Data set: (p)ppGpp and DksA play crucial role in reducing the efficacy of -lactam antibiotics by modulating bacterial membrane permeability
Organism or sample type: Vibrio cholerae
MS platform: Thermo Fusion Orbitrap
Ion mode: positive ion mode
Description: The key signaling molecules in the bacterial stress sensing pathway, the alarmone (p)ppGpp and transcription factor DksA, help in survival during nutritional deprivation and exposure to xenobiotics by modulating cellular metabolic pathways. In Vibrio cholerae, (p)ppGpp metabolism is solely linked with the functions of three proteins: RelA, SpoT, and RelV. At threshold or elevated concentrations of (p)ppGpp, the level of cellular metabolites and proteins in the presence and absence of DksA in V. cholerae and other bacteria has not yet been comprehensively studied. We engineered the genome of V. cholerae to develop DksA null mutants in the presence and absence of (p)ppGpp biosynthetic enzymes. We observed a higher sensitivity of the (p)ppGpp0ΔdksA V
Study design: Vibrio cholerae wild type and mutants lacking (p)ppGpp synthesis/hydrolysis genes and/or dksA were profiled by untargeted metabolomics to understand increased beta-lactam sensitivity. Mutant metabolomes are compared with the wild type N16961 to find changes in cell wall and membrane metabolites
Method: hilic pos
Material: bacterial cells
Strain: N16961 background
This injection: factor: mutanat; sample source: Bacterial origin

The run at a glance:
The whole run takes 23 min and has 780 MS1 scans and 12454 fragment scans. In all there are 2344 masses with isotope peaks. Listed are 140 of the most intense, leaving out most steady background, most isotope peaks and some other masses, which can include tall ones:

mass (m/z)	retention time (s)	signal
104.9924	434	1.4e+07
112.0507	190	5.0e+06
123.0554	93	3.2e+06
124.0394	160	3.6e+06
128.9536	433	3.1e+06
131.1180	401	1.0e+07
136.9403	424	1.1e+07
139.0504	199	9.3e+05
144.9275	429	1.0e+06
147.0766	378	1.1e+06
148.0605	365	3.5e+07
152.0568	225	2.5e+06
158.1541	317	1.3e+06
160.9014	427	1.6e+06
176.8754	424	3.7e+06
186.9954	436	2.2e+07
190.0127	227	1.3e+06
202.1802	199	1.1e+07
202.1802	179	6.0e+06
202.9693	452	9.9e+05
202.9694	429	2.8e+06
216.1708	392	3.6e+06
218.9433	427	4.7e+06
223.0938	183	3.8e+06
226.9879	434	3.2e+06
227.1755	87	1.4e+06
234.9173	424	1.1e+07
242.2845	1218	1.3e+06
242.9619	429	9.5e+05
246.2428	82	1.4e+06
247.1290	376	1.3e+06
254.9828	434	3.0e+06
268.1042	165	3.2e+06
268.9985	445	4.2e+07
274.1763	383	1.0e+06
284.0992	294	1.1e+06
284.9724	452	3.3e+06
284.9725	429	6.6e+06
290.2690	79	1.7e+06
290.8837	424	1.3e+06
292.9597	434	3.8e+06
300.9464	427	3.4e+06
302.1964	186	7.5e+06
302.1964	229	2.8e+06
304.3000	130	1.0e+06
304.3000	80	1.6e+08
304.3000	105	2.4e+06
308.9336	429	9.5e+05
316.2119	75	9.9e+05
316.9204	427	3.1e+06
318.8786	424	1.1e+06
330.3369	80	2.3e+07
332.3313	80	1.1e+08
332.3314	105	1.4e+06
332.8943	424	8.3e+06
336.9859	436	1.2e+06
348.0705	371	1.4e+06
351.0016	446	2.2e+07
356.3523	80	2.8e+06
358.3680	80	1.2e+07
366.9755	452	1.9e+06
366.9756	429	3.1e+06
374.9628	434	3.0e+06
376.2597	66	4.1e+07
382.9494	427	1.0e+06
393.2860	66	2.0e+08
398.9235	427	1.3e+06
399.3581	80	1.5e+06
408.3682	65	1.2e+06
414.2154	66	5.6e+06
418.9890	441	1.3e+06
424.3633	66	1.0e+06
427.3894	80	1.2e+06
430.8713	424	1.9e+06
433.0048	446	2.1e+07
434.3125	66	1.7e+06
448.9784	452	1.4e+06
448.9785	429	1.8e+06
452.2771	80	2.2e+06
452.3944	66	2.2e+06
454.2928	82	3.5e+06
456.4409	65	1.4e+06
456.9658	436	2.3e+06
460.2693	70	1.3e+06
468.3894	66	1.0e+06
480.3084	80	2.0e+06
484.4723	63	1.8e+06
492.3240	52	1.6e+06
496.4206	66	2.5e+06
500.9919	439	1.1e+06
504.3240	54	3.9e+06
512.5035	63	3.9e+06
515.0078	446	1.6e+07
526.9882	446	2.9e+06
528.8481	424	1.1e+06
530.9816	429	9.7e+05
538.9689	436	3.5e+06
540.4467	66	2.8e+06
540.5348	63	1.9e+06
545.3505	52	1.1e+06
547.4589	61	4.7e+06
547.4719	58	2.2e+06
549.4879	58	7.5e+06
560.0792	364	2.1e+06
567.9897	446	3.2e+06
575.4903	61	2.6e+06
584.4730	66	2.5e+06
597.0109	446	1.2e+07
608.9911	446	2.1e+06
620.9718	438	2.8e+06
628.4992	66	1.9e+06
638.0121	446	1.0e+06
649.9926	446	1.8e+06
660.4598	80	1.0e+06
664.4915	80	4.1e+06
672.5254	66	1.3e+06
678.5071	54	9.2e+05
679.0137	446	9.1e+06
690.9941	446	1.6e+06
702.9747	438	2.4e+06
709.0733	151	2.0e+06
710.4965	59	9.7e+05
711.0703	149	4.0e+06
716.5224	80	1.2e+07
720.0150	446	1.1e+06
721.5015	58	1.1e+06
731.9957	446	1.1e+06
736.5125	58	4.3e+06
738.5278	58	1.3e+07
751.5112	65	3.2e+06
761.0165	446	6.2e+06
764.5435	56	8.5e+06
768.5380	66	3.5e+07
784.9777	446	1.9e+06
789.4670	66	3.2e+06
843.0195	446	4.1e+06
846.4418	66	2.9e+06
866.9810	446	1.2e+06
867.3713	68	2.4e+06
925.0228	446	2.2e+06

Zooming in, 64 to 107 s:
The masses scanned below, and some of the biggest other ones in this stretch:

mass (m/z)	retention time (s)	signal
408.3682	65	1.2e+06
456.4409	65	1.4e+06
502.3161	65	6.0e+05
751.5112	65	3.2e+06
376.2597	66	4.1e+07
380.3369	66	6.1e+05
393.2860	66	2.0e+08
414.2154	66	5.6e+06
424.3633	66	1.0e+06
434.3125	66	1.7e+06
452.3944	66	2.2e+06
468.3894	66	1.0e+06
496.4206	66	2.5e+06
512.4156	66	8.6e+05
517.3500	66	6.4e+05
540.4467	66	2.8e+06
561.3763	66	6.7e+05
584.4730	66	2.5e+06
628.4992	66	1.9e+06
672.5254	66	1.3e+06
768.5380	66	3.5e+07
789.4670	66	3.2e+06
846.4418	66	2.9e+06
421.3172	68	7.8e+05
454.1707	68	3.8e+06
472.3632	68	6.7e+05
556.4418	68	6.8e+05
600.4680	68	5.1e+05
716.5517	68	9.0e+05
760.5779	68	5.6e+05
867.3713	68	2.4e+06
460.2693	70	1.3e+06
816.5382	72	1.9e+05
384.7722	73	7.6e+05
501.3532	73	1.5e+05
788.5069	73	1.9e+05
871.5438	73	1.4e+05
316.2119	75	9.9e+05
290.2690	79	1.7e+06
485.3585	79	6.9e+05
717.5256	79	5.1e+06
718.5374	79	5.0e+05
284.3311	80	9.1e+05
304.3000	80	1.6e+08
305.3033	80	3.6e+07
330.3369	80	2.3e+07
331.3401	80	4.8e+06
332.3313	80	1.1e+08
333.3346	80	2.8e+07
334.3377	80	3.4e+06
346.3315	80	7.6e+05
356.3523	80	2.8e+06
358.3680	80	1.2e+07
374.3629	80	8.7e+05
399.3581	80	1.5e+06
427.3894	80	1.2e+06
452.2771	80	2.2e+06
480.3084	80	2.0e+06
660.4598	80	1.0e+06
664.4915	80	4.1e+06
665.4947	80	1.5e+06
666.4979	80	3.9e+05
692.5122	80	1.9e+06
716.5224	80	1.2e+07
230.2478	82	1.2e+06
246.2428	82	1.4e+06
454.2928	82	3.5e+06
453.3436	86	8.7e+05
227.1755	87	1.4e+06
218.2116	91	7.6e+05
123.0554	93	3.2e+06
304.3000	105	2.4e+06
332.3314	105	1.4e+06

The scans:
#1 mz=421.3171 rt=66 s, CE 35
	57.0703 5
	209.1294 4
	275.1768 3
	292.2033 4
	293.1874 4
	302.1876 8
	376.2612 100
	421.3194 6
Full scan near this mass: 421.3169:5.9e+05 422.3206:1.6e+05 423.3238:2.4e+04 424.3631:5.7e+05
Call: Neutral losses: C2H7N to 376.2612. Ranked ion formulas (unconfirmed): C23H41N4O3+ 0.66. If right, neutral C23H40N4O3, [M+H]+. Under C23H41N4O3+: peaks explained: 376.2612 C21H34N3O3+, 293.1874 C16H25N2O3+, 209.1294 C11H17N2O2+, 57.0703 C4H9+. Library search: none.

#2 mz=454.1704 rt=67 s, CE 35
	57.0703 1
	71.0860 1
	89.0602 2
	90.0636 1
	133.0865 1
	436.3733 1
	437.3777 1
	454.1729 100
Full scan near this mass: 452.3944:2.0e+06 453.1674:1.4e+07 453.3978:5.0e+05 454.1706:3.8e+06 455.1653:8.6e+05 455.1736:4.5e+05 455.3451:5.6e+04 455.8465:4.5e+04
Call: Best ion formula, uncertain: C24H30KO6+. What was isolated is the M+1 isotope of that ion.

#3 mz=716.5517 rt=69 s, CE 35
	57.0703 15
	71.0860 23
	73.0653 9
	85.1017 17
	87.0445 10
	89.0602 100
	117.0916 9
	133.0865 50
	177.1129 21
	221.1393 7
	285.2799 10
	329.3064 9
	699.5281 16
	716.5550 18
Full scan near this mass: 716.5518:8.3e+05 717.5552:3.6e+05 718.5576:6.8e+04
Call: [M+NH4]+ of C36H74O12; a weak lead is CCCCCCCCCCCCCCOCCOCCOCCOCCOCCOCCOCCOCCOCCOCCOCCO or something close to it. Likely class: Organooxygen compounds.
Fragment ions:
- 57.0703 C4H9+
- 71.0860 C5H11+
- 73.0653 C4H9O+
- 85.1017 C6H13+
- 87.0445 C4H7O2+
- 89.0602 C4H9O2+
- 117.0916 C6H13O2+
- 133.0865 C6H13O3+
- 177.1129 C8H17O4+
- 221.1393 C10H21O5+
- 285.2799 C18H37O2+
- 329.3064 C20H41O3+
- 699.5281 C36H75O12+ (loss of NH3)
- 716.5550 precursor

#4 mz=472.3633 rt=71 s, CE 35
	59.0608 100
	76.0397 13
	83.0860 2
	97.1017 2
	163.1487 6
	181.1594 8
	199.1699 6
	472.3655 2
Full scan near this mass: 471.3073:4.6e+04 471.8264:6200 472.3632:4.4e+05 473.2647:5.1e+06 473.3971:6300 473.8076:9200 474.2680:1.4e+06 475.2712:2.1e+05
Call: Best ion formula, uncertain: C26H50NO6+. The call may need more than this one scan. Some main peaks are unassigned, so the spectrum may be mixed.

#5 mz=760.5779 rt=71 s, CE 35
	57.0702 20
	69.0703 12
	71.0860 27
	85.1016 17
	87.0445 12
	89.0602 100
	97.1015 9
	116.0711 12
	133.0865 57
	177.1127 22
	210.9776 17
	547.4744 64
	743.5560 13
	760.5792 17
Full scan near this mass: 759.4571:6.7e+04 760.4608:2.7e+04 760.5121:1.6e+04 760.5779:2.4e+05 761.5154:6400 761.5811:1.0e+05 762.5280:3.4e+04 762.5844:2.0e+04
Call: Ion C38H82NO13+, likely [M+NH4]+ of C38H78O13; structure open. Likely class: Organooxygen compounds.
Structure candidates for C38H78O13 [M+NH4]+, most likely first:
- CCCCCCCCCCCCCCOCCOCCOCCOCCOCCOCCOCCOCCOCCOCCOCCOCCO: 0.52
- not listed: 0.48
Fragment ions:
- 57.0702 C4H9+
- 69.0703 C5H9+
- 71.0860 C5H11+
- 85.1016 C6H13+
- 87.0445 C4H7O2+
- 89.0602 C4H9O2+
- 97.1015 C7H13+
- 133.0865 C6H13O3+
- 177.1127 C8H17O4+
- 743.5560 C38H79O13+ (loss of NH3)
- 760.5792 precursor

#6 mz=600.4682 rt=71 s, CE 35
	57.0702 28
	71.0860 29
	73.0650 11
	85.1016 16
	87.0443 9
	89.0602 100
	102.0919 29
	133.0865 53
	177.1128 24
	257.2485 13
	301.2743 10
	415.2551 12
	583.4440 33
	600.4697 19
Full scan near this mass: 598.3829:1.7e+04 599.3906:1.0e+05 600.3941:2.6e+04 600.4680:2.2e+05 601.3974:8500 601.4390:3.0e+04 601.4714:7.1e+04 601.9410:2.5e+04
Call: Ion formula C30H66NO10+; adduct and structure open. Likely class: Organooxygen compounds.
Fragment ions:
- 57.0702 C4H9+
- 71.0860 C5H11+
- 73.0650 C4H9O+
- 85.1016 C6H13+
- 87.0443 C4H7O2+
- 89.0602 C4H9O2+
- 133.0865 C6H13O3+
- 177.1128 C8H17O4+
- 257.2485 C16H33O2+
- 301.2743 C18H37O3+
- 415.2551 C18H39O10+
- 583.4440 C30H63O10+ (loss of NH3)
- 600.4697 precursor

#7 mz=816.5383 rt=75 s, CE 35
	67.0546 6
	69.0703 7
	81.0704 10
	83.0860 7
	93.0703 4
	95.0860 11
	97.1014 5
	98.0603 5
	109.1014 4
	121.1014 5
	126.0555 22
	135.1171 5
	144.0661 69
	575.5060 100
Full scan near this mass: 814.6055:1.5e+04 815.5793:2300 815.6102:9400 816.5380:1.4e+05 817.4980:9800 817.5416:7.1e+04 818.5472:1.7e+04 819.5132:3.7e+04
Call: Formula: undetermined. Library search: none.

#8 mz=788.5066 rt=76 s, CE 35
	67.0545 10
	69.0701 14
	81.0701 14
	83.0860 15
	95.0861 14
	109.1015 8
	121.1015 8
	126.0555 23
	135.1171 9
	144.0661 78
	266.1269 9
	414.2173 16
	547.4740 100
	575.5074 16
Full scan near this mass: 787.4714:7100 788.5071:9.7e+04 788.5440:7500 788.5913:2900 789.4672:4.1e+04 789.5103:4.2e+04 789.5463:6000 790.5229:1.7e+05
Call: Formula: undetermined. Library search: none.

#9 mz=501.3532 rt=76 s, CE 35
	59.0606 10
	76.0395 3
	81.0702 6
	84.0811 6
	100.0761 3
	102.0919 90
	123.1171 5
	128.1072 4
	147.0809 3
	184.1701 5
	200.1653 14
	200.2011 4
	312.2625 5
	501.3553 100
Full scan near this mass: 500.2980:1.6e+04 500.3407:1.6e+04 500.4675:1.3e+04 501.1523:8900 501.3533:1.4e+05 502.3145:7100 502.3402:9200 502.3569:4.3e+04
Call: Ranked ion formulas (unconfirmed): C26H49N2O7+ 0.77. Under C26H49N2O7+: peaks explained: 200.1653 C11H22NO2+, 184.1701 C11H22NO+, 128.1072 C7H14NO+, 123.1171 C9H15+, 102.0919 C5H12NO+, 84.0811 C5H10N+, 81.0702 C6H9+, 59.0606 C2H7N2+. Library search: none.

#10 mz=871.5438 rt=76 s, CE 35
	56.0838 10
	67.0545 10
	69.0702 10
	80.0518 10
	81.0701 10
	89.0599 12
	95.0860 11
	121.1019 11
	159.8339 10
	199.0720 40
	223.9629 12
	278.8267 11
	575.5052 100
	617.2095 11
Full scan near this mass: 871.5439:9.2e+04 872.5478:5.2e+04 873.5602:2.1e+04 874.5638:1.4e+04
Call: Formula: undetermined. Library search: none.

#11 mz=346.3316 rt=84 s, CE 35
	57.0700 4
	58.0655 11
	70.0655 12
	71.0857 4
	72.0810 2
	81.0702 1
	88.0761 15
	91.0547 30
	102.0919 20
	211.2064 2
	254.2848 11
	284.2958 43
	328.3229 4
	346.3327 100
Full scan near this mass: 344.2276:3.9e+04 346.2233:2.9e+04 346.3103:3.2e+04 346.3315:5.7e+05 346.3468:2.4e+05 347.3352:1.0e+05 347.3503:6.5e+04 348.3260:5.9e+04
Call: Ion formula C20H44NO3+; adduct and structure open. Likely class: Organonitrogen compounds.
Fragment ions:
- 57.0700 C4H9+
- 58.0655 C3H8N+
- 70.0655 C4H8N+
- 71.0857 C5H11+
- 88.0761 C4H10NO+
- 91.0547 C7H7+
- 102.0919 C5H12NO+
- 254.2848 C17H36N+ (loss of C3H8O3)
- 284.2958 C18H38NO+ (loss of C2H6O2)
- 328.3229 C20H42NO2+ (loss of H2O)
- 346.3327 precursor

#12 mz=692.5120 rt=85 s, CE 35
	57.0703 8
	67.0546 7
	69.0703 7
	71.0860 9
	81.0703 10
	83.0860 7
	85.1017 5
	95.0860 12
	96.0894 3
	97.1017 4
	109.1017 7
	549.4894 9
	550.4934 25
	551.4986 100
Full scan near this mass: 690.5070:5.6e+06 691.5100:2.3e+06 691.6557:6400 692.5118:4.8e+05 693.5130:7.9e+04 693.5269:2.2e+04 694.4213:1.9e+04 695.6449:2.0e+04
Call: Formula: undetermined. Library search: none.

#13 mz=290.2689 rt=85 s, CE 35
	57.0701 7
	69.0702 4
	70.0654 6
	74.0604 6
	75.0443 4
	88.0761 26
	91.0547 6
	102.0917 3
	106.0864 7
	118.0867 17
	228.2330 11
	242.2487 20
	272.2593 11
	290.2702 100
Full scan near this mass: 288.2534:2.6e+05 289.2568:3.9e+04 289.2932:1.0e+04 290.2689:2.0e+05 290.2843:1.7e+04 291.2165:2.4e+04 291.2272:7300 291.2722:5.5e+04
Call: [M+H]+ of C16H35NO3; a weak lead is N,N-bis(2-hydroxyethyl)dodecan-1-amine oxide, CCCCCCCCCCCC[N+]([O-])(CCO)CCO or something close to it. Likely class: Organonitrogen compounds.
Fragment ions:
- 57.0701 C4H9+
- 69.0702 C5H9+
- 70.0654 C4H8N+
- 74.0604 C3H8NO+
- 75.0443 C3H7O2+
- 88.0761 C4H10NO+
- 91.0547 C7H7+
- 102.0917 C5H12NO+
- 106.0864 C4H12NO2+
- 118.0867 C5H12NO2+
- 228.2330 C14H30NO+ (loss of C2H6O2)
- 242.2487 C15H32NO+ (loss of CH4O2)
- 272.2593 C16H34NO2+ (loss of H2O)
- 290.2702 precursor

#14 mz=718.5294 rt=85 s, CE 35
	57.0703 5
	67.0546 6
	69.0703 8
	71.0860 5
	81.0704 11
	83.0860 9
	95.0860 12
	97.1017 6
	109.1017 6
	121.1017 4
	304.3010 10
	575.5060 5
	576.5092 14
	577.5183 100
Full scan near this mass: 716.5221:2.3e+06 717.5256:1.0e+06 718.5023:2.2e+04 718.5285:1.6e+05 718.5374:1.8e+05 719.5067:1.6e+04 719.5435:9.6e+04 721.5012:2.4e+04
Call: Ion formula C39H75NO8P+; adduct and structure open. What was isolated is the M+2 isotope of that ion. The spectrum may be mixed.

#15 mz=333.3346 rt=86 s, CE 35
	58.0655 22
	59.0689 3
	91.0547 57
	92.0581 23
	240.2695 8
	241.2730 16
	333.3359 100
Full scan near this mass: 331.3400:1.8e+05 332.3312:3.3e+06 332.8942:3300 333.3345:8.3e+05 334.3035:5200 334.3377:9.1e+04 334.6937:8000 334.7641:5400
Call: Likely Benzyl-dimethyl-tetradecylammonium, CCCCCCCCCCCCCC[N+](C)(C)Cc1ccccc1 or a close isomer (C23H42N, [M]+). Likely class: Benzene and substituted derivatives. What was isolated is the M+1 isotope of that ion.

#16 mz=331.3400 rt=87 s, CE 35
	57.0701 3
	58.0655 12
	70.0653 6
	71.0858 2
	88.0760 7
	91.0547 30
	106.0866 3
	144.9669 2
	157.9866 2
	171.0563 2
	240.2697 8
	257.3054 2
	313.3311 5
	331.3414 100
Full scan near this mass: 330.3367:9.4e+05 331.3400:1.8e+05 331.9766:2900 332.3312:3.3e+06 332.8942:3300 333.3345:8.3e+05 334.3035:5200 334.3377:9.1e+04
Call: Best ion formula, uncertain: C20H44NO2+. What was isolated is the M+1 isotope of that ion.

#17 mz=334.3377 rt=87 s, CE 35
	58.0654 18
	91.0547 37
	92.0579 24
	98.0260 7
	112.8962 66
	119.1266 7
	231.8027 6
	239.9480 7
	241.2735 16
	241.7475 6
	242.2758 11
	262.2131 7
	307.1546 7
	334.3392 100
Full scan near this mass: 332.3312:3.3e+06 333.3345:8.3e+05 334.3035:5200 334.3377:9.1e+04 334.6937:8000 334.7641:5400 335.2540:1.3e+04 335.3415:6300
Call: Best ion formula, uncertain: C23H42N+. What was isolated is the M+2 isotope of that ion.

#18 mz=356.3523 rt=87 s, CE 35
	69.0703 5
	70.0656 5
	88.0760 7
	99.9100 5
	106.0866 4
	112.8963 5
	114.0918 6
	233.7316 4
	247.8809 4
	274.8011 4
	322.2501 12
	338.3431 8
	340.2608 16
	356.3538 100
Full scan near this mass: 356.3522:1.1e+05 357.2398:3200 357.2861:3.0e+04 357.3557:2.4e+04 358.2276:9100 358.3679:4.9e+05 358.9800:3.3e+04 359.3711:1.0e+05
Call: Ion formula C22H46NO2+; adduct and structure open. This scan alone may not settle the call.

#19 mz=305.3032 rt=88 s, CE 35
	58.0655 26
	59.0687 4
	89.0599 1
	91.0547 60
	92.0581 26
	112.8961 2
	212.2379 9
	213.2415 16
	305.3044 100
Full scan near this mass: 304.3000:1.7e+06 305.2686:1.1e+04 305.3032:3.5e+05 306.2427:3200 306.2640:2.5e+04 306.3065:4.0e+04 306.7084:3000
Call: [M]+ of C21H38N; a weak lead is Benzododecinium, CCCCCCCCCCCC[N+](C)(C)Cc1ccccc1 or something close to it. What was isolated is the M+1 isotope of that ion.

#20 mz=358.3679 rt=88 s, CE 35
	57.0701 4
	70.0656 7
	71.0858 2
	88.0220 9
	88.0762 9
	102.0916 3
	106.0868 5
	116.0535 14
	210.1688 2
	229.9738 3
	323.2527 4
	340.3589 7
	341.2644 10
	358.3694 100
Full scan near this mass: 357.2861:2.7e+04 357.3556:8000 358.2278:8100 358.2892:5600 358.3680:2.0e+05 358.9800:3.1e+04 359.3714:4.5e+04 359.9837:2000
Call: Best ion formula, uncertain: C22H48NO2+.

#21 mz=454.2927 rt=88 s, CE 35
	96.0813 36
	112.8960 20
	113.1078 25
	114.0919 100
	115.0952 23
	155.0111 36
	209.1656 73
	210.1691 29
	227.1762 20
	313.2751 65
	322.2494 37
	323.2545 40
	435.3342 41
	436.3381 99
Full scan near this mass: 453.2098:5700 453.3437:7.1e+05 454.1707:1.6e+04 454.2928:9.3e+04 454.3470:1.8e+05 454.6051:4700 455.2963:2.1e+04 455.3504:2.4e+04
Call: Likely the lipid LPE 16:0 (C21H44NO7P, [M+H]+). The spectrum may be mixed.

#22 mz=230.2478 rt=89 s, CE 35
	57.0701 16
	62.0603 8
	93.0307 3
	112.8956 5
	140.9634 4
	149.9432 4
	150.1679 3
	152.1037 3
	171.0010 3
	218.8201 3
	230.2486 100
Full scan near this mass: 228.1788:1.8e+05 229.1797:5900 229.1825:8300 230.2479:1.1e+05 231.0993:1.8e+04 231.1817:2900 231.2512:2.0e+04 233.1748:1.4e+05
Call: Best ion formula, uncertain: C14H32NO+.

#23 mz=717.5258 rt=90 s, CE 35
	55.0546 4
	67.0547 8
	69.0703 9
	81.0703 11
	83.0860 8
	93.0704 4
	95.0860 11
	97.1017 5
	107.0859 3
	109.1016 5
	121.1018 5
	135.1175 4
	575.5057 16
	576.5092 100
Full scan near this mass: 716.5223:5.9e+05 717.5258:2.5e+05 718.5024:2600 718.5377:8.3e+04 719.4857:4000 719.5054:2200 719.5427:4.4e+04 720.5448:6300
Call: Ion formula C39H75NO8P+; adduct and structure open. What was isolated is the M+1 isotope of that ion.

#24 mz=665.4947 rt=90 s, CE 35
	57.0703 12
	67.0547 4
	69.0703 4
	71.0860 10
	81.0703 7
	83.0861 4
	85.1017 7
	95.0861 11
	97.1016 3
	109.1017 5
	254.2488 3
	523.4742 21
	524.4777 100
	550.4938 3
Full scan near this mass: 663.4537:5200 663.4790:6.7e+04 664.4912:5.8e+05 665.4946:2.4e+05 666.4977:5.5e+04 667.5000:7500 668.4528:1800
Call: Ion formula C35H71NO8P+; adduct and structure open. What was isolated is the M+1 isotope of that ion.

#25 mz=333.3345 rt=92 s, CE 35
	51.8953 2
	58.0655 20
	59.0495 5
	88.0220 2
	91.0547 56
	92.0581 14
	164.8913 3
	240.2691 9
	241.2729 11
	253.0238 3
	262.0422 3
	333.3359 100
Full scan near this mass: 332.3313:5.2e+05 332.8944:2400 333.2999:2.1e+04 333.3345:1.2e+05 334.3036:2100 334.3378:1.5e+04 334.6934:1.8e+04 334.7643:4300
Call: Likely Benzyl-dimethyl-tetradecylammonium, CCCCCCCCCCCCCC[N+](C)(C)Cc1ccccc1 or a close isomer (C23H42N, [M]+). Likely class: Benzene and substituted derivatives. What was isolated is the M+1 isotope of that ion.

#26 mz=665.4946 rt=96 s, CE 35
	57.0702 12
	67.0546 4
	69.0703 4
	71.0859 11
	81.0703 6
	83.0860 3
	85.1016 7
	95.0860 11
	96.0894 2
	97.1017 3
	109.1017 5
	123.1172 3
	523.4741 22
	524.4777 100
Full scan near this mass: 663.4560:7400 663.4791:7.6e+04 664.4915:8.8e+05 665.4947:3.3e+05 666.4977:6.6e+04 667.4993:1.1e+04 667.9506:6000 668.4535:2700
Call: Ion formula C35H71NO8P+; adduct and structure open. What was isolated is the M+1 isotope of that ion.

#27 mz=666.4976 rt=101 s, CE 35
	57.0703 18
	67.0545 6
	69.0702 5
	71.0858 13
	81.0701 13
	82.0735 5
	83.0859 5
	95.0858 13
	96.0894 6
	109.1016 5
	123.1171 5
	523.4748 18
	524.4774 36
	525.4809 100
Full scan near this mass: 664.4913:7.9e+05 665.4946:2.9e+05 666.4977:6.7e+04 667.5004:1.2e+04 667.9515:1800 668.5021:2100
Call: Best ion formula, uncertain: C35H71NO8P+. What was isolated is the M+2 isotope of that ion.

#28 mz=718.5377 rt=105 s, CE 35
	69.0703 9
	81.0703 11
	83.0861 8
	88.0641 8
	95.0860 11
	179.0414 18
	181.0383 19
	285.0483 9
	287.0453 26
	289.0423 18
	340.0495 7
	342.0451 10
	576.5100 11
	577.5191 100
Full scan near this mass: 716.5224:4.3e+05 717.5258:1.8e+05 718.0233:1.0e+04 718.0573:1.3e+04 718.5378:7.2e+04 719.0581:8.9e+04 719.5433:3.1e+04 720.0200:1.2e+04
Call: Likely the lipid PE 34:1 (C39H76NO8P, [M+H]+). The spectrum may be mixed.
Fragment ions:
- 69.0703 C5H9+
- 81.0703 C6H9+
- 83.0861 C6H11+
- 95.0860 C7H11+
- 181.0383 C8H7NO4+•
- 577.5191 C37H69O4+

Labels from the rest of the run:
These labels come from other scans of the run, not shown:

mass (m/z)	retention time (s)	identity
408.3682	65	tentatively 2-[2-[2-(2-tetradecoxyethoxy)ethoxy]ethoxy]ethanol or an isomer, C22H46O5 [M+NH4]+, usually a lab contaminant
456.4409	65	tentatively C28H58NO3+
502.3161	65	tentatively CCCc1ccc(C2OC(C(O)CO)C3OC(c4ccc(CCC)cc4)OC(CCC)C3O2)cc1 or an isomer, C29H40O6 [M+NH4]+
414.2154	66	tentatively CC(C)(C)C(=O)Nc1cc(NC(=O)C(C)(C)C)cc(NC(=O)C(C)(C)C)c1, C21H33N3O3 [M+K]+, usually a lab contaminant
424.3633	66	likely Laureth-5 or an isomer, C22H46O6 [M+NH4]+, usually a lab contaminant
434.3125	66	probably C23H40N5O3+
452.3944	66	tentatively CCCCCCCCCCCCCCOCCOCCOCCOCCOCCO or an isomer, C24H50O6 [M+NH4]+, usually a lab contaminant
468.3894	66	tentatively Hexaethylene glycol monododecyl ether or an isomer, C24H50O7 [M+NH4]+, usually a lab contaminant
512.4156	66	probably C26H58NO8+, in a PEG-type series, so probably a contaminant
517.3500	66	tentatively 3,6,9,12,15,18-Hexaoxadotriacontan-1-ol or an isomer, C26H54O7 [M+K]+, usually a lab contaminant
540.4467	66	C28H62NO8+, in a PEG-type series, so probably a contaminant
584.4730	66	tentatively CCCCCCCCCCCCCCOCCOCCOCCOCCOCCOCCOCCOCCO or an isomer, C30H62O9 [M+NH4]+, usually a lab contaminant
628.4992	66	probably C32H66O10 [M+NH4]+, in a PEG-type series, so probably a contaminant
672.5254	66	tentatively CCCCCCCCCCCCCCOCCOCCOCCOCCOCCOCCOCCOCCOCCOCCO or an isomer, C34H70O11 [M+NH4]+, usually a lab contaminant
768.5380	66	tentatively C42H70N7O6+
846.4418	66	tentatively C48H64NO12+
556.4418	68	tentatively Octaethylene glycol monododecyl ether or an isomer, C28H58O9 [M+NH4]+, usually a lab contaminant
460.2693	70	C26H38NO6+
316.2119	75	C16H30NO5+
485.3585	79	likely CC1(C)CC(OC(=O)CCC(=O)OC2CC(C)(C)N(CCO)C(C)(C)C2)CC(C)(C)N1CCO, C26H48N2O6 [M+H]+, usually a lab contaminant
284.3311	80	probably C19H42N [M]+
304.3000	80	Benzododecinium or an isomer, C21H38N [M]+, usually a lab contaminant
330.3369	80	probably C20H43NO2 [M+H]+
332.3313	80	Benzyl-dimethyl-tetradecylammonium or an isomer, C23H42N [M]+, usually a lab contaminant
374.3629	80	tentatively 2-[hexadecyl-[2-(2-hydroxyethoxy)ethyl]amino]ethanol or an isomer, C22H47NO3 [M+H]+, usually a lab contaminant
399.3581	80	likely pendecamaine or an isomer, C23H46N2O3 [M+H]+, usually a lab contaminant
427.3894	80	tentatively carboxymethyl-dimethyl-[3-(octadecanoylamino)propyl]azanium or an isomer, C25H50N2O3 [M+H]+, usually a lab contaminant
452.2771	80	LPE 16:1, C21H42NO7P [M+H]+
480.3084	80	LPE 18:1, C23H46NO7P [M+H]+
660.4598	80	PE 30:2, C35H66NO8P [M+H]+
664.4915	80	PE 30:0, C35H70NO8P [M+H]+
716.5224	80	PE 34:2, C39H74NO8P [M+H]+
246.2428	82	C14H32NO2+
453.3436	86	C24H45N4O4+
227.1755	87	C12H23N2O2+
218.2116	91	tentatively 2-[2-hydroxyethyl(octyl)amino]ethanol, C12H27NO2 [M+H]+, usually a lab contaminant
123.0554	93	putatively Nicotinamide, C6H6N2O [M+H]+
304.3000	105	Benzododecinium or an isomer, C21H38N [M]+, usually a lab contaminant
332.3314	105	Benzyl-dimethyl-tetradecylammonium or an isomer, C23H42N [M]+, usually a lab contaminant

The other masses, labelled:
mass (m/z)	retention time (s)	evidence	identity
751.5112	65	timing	probably [2M+H]+ of the molecule that gives 414.2154 (C21H33N3O3), usually a lab contaminant
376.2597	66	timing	probably [M+H]+ of the molecule that gives 414.2154 (C21H33N3O3), usually a lab contaminant
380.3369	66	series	likely an ethoxylated polymer, one of a series with steps of C2H4O
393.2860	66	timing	probably [M+NH4]+ of the molecule that gives 414.2154 (C21H33N3O3), usually a lab contaminant
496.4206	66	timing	probably [M+NH4]+ of the molecule that gives 517.3500 (tentatively 3,6,9,12,15,18-Hexaoxadotriacontan-1-ol or an isomer), usually a lab contaminant
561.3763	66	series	likely an ethoxylated polymer, one of a series with steps of C2H4O
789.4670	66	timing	probably [2M+K]+ of the molecule that gives 414.2154 (C21H33N3O3), usually a lab contaminant
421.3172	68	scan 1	unassigned
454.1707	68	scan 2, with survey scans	probably an isotope peak of 453.1675
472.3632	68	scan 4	tentatively C26H50NO6+ (the spectrum may be mixed)
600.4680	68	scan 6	C30H66NO10+, in a PEG-type series, so probably a contaminant
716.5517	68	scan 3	tentatively CCCCCCCCCCCCCCOCCOCCOCCOCCOCCOCCOCCOCCOCCOCCOCCO or an isomer, C36H74O12 [M+NH4]+, usually a lab contaminant
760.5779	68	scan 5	probably C38H78O13 [M+NH4]+, in a PEG-type series, so probably a contaminant
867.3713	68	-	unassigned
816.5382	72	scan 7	unassigned
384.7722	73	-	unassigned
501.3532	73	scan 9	unassigned
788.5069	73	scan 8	unassigned
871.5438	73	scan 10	unassigned
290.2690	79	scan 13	tentatively N,N-bis(2-hydroxyethyl)dodecan-1-amine oxide or an isomer, C16H35NO3 [M+H]+, usually a lab contaminant
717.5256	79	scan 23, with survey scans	probably an isotope peak of 716.5224
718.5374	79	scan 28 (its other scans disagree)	likely PE 34:1, C39H76NO8P [M+H]+ (the spectrum may be mixed)
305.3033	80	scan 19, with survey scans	probably an isotope peak of 304.3000
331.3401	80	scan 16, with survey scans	probably an isotope peak of 330.3369
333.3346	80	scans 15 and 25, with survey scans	probably an isotope peak of 332.3313
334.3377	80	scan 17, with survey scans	probably an isotope peak of 332.3313
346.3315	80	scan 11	C20H44NO3+
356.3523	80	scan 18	probably C22H46NO2+
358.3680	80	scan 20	tentatively C22H48NO2+
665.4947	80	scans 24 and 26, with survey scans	probably an isotope peak of 664.4915
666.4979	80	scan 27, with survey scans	probably an isotope peak of 664.4915
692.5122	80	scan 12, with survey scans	probably an isotope peak of 690.5070
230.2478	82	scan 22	tentatively C14H32NO+
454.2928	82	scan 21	likely LPE 16:0, C21H44NO7P [M+H]+ (the spectrum may be mixed)

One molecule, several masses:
- At 66 s, 5 masses probably come from one molecule, tentatively CC(C)(C)C(=O)Nc1cc(NC(=O)C(C)(C)C)cc(NC(=O)C(C)(C)C)c1 (C21H33N3O3), usually a lab contaminant: 414.2154 [M+K]+, 376.2597 [M+H]+, 393.2860 [M+NH4]+, 751.5112 [2M+H]+ and 789.4670 [2M+K]+.
- At 66 s, 2 masses probably come from one molecule, tentatively 3,6,9,12,15,18-Hexaoxadotriacontan-1-ol or an isomer (C26H54O7), usually a lab contaminant: 517.3500 [M+K]+ and 496.4206 [M+NH4]+.